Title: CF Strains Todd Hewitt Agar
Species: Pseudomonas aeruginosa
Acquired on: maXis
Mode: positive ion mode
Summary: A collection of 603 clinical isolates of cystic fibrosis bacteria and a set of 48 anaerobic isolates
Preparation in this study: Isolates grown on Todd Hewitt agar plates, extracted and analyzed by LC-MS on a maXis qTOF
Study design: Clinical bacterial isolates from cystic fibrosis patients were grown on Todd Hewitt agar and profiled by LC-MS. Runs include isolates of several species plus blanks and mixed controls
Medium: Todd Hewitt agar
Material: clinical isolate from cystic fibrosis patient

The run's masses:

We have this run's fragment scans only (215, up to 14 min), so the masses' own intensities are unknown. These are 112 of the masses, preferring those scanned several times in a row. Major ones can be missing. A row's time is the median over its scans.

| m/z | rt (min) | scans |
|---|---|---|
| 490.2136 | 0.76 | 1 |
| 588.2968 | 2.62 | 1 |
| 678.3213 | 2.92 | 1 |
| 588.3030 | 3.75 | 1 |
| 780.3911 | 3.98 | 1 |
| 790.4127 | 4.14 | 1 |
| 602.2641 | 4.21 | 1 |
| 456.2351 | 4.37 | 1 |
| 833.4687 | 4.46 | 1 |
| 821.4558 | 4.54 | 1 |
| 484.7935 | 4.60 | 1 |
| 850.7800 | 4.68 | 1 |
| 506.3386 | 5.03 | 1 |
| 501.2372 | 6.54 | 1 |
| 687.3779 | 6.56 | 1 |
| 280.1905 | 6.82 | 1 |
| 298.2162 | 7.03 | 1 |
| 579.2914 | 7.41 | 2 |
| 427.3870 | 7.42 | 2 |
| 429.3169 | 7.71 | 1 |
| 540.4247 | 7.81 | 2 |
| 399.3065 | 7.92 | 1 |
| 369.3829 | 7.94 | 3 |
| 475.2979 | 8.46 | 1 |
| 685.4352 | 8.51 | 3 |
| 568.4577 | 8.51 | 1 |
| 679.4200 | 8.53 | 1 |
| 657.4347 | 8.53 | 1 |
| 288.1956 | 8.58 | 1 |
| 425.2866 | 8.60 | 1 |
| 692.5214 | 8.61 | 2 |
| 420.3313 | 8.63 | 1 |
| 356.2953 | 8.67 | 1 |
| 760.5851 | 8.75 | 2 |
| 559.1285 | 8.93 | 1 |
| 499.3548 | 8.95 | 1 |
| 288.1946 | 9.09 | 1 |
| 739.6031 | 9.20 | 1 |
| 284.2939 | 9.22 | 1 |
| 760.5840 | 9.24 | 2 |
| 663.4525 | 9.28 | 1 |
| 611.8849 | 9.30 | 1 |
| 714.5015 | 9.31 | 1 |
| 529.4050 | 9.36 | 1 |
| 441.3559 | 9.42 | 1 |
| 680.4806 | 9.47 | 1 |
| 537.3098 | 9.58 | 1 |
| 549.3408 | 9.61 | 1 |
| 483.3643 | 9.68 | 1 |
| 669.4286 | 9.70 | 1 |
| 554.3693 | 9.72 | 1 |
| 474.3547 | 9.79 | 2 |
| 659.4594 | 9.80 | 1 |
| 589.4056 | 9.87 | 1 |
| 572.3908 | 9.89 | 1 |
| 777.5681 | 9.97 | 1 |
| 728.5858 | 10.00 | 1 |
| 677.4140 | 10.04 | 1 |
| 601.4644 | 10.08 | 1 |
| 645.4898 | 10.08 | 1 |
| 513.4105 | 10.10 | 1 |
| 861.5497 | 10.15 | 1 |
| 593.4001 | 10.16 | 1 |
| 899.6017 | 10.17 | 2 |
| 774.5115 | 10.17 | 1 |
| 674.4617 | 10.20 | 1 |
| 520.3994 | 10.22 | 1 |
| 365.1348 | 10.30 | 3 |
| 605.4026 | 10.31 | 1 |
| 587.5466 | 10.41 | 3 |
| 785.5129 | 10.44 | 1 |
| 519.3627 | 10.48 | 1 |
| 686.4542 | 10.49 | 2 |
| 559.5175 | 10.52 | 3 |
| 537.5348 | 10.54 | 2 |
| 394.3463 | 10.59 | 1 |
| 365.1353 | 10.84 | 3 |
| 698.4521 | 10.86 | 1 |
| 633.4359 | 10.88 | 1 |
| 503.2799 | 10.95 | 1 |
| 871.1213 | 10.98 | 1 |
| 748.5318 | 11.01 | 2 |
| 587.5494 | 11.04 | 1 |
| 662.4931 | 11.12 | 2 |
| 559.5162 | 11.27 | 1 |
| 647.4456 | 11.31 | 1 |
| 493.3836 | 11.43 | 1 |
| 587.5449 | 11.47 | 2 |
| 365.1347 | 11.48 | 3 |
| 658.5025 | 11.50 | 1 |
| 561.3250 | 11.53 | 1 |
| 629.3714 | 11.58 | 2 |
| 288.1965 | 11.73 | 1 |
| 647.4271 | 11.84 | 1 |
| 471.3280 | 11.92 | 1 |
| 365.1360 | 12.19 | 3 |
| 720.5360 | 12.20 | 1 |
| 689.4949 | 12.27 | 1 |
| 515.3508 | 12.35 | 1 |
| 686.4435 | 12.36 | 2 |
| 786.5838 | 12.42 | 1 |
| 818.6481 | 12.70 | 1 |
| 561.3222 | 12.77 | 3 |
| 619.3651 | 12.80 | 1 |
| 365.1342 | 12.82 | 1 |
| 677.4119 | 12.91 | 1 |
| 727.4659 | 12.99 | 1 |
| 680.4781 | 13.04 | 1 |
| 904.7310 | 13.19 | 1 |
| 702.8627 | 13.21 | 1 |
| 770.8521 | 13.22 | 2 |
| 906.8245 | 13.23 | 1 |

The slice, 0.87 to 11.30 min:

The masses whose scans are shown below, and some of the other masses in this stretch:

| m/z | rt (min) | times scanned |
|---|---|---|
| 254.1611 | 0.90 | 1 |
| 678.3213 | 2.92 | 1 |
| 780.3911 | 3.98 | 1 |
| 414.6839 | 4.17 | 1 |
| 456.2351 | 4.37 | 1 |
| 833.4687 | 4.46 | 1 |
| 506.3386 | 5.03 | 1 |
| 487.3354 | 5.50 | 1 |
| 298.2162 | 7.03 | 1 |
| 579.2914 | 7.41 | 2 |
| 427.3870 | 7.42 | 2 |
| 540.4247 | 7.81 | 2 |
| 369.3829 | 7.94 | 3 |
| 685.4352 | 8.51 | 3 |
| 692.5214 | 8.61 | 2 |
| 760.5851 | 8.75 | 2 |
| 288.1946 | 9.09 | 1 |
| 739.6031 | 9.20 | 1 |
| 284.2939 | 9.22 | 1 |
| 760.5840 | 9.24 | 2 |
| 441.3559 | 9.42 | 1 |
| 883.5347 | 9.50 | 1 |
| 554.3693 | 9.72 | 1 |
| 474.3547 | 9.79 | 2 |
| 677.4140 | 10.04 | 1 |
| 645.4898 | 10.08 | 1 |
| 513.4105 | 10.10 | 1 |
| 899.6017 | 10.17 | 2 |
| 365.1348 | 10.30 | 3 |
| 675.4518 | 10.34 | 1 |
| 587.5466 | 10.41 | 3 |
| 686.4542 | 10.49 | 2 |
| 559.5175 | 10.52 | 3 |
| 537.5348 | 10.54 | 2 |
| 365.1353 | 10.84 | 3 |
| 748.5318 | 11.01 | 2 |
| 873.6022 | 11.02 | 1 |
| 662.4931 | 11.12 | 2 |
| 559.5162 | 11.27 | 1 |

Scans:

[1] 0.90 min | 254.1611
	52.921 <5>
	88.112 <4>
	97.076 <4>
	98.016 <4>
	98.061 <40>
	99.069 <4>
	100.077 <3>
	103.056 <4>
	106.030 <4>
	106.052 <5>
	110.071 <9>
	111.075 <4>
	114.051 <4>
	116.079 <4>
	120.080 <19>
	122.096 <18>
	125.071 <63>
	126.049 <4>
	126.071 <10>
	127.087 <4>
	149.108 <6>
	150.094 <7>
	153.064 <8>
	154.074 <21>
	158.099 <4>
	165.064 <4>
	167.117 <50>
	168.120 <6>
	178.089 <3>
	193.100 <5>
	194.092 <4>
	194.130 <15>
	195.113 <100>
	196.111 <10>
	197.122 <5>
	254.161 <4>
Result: [M+H]+ of C11H19N5O2; a weak lead is Verpacamide A, NC(N)=NCCCC1NC(=O)C2CCCN2C1=O or something close to it. (p = 0.64).
Annotated peaks: 254.161: precursor | 195.113: C10H15N2O2+ | 167.117: C9H15N2O+ | 127.087: C6H11N2O+ | 125.071: C6H9N2O+ | 122.096: C8H12N+ | 120.080: C8H10N+ | 110.071: C5H8N3+ | 106.030: C6H4NO+ | 98.061: C5H8NO+ | 88.112: C5H14N+

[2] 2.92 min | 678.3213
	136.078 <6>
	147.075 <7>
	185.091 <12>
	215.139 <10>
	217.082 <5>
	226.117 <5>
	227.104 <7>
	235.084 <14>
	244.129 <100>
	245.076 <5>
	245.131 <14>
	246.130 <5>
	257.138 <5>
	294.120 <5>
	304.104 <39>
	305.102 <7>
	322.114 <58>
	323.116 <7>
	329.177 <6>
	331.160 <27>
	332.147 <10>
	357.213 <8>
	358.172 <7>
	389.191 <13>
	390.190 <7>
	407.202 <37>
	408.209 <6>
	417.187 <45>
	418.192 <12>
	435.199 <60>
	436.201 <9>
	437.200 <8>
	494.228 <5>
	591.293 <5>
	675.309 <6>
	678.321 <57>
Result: Best ion formula, uncertain: C29H44N9O10+. (p = 0.61).
Annotated peaks: 678.321: precursor | 246.130: C7H16N7O3+ | 227.104: C11H11N6+ | 215.139: C10H19N2O3+ | 185.091: C8H13N2O3+

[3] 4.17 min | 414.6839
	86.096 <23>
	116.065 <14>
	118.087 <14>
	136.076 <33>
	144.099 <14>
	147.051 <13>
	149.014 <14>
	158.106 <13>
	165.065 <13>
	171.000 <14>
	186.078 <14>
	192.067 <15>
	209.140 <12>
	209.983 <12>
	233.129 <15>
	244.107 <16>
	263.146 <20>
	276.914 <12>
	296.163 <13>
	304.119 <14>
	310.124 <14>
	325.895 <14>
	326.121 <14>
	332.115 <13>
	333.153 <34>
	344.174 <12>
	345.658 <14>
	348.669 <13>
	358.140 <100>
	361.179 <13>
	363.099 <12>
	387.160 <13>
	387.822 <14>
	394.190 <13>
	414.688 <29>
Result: Small ions: 136.076 C8H10NO+, 86.096 C5H12N+.

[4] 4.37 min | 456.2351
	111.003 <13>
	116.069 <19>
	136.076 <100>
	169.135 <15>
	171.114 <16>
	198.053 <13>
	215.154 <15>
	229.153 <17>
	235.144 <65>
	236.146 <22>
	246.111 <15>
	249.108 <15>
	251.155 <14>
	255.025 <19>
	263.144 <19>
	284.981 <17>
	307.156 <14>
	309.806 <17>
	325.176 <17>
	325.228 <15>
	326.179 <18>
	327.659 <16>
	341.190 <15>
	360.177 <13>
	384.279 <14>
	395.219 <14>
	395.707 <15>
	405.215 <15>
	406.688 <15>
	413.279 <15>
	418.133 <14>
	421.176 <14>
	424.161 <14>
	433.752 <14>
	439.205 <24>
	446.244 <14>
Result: Losses from the precursor: NH3 to 439.205.

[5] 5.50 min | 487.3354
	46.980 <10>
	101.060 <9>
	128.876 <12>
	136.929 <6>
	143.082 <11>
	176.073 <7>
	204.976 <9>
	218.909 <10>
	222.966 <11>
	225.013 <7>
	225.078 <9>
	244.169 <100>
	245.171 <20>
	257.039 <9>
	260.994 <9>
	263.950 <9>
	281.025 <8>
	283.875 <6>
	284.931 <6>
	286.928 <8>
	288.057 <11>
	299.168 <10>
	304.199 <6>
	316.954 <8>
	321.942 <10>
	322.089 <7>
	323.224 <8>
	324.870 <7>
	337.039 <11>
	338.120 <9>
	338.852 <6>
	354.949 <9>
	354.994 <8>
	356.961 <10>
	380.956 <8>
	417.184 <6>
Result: Best ion formula, uncertain: C32H43N2O2+. A better scan would help confirm this. (p = 0.65).
Annotated peaks: 244.169: C16H22NO+ | 143.082: C6H11N2O2+ | 101.060: C5H9O2+

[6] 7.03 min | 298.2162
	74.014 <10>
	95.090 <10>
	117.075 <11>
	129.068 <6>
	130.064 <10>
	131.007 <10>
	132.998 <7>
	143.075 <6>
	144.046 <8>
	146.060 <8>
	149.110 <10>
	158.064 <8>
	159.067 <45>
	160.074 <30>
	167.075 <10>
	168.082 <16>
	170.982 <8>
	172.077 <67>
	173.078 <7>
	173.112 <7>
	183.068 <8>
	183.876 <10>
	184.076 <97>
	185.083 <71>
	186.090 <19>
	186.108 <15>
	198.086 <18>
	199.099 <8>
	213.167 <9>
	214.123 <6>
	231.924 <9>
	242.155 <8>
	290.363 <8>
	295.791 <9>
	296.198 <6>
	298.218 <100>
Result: Tentative formulas, best first: C20H28NO+, score 0.91. Top candidate: [M+H]+ of C20H27NO. Assuming C20H28NO+: assigned ions: 242.155 C16H20NO+, 214.123 C14H16NO+, 186.090 C12H12NO+, 184.076 C12H10NO+, 172.077 C11H10NO+, 160.074 C10H10NO+, 146.060 C9H8NO+, 130.064 C9H8N+, 129.068 C10H9+.

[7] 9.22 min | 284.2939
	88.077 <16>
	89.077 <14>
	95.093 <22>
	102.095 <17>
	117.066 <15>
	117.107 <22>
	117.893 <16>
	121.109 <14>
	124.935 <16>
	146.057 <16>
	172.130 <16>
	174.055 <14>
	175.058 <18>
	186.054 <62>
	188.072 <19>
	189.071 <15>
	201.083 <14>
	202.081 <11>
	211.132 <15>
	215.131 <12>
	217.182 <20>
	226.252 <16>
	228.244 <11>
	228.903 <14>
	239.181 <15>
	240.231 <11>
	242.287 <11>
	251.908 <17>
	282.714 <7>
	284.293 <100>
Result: Best ion formula, uncertain: C18H38NO+. Some main peaks are unassigned, so the spectrum may be mixed.

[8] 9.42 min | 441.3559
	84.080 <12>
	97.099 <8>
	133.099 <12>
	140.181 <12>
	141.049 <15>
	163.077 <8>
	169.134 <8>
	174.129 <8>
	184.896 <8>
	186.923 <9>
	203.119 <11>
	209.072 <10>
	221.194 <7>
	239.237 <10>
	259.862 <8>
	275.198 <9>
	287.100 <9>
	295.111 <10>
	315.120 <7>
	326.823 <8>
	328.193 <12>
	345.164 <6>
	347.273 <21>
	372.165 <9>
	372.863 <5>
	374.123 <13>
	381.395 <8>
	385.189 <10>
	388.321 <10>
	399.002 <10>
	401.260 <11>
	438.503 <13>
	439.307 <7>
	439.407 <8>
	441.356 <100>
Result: Small ions: 169.134 C9H17N2O+, 84.080 C5H10N+.

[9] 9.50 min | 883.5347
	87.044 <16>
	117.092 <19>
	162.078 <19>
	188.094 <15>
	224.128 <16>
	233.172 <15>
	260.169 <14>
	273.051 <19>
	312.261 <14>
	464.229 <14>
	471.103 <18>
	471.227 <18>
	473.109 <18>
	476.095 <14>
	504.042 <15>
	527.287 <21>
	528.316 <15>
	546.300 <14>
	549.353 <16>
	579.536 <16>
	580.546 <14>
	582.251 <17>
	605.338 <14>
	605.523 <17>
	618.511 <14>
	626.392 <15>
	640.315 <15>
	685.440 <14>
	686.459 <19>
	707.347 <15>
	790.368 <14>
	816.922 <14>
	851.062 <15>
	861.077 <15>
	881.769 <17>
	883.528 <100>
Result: Best ion formula, uncertain: C45H81NaO13P+. This ion alone may not settle the call. (p = 0.50).
Annotated peaks: 883.528: precursor | 605.338: C28H55NaO10P+ | 579.536: C37H71O4+ | 527.287: C27H43O10+ | 233.172: C12H25O4+ | 117.092: C6H13O2+ | 87.044: C4H7O2+

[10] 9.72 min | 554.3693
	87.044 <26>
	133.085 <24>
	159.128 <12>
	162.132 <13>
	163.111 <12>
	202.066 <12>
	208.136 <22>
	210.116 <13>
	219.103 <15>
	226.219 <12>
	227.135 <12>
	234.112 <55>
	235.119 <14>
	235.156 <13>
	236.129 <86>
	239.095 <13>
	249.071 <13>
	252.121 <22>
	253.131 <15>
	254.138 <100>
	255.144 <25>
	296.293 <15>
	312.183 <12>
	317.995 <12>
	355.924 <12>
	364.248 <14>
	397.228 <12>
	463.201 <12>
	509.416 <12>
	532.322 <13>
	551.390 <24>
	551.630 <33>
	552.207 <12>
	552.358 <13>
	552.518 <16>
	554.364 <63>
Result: Small ions: 87.044 C4H7O2+. Tentative formulas, best first: C30H52NO8+, score 0.25.

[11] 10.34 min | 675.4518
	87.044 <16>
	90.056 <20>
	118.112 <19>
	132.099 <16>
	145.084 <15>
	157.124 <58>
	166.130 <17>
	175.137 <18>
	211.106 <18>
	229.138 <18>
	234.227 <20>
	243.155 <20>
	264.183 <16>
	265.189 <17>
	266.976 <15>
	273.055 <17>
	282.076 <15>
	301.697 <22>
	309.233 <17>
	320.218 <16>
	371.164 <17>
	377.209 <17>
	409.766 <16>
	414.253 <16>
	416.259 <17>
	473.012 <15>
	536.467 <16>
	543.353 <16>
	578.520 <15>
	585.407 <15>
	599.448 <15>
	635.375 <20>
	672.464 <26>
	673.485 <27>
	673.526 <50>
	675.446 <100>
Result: Small ions: 90.056 C3H8NO2+, 87.044 C4H7O2+.

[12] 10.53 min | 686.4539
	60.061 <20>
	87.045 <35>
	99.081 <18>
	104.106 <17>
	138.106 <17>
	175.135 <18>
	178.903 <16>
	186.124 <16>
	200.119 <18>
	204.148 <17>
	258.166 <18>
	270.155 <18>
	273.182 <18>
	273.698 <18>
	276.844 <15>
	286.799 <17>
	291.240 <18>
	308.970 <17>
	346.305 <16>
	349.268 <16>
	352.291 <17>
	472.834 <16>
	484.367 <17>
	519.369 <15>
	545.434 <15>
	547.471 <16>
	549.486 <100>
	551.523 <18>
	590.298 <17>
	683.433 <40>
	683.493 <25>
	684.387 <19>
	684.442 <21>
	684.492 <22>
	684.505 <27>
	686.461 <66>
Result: Losses from the precursor: C2H8NO4P to 545.434. Small ions: 104.106 C5H14NO+, 99.081 C6H11O+, 87.045 C4H7O2+.

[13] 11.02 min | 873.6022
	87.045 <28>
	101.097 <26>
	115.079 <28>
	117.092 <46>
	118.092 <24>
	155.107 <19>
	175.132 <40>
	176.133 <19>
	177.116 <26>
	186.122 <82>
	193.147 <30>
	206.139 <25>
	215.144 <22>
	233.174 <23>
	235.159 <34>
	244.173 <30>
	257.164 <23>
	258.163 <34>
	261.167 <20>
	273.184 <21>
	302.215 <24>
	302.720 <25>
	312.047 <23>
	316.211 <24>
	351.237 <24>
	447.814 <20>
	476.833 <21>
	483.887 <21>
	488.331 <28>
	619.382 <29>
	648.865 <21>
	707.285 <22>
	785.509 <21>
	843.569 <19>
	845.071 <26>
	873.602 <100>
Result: Small ions: 117.092 C6H13O2+, 101.097 C6H13O+.

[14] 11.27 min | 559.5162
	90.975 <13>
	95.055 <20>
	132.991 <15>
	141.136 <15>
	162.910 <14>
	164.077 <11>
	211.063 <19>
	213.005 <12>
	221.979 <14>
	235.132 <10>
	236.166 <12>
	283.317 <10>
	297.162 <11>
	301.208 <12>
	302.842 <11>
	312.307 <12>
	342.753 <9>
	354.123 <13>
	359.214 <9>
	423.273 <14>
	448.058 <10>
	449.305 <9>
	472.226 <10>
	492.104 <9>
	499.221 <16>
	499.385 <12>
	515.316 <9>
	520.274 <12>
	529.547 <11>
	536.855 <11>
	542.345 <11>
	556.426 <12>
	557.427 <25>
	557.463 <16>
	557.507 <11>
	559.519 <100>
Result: Best ion formula, uncertain: C34H68N2NaO2+. This ion alone may not settle the call. Some main peaks are unassigned, so the spectrum may be mixed.

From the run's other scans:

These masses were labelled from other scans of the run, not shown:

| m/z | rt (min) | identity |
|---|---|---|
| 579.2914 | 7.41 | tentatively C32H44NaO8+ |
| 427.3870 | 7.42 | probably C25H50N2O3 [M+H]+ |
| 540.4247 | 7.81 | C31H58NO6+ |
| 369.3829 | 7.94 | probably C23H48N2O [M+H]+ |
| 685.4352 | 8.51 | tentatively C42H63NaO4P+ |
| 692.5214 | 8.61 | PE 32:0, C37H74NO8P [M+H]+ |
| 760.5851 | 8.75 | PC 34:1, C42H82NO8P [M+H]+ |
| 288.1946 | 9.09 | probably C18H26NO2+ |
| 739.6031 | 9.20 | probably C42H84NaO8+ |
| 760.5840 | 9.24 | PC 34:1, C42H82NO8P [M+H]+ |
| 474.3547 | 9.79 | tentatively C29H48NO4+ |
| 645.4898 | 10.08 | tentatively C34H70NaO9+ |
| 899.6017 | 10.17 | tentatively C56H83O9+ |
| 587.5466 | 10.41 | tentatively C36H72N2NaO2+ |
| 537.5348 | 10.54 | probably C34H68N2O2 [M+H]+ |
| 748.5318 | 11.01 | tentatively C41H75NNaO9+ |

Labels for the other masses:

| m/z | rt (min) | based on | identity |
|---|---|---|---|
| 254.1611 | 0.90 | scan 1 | tentatively Verpacamide A or an isomer, C11H19N5O2 [M+H]+ |
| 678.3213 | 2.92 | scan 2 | tentatively C29H44N9O10+ |
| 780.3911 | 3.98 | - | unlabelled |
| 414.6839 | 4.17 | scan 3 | unlabelled |
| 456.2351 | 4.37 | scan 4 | unlabelled |
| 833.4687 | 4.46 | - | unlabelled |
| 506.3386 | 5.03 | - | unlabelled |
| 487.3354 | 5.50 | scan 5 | tentatively C32H43N2O2+ |
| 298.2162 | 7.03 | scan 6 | unlabelled |
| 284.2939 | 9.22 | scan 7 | tentatively C18H38NO+ (the spectrum may be mixed) |
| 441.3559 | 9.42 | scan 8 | unlabelled |
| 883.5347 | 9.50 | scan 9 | tentatively C45H81NaO13P+ |
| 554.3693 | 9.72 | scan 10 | unlabelled |
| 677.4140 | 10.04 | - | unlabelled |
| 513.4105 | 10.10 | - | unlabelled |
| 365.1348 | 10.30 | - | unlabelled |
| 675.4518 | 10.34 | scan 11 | unlabelled |
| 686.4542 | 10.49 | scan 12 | unlabelled |
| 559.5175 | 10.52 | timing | probably [M+Na]+ of the molecule that gives 537.5348 (C34H68N2O2) |
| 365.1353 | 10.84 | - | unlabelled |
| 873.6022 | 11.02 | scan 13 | unlabelled |
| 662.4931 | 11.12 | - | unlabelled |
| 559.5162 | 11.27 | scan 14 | tentatively C34H68N2NaO2+ (the spectrum may be mixed) |

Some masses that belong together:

- At 10.54 min, 2 masses probably come from one molecule, C34H68N2O2: 537.5348 [M+H]+ and 559.5175 [M+Na]+.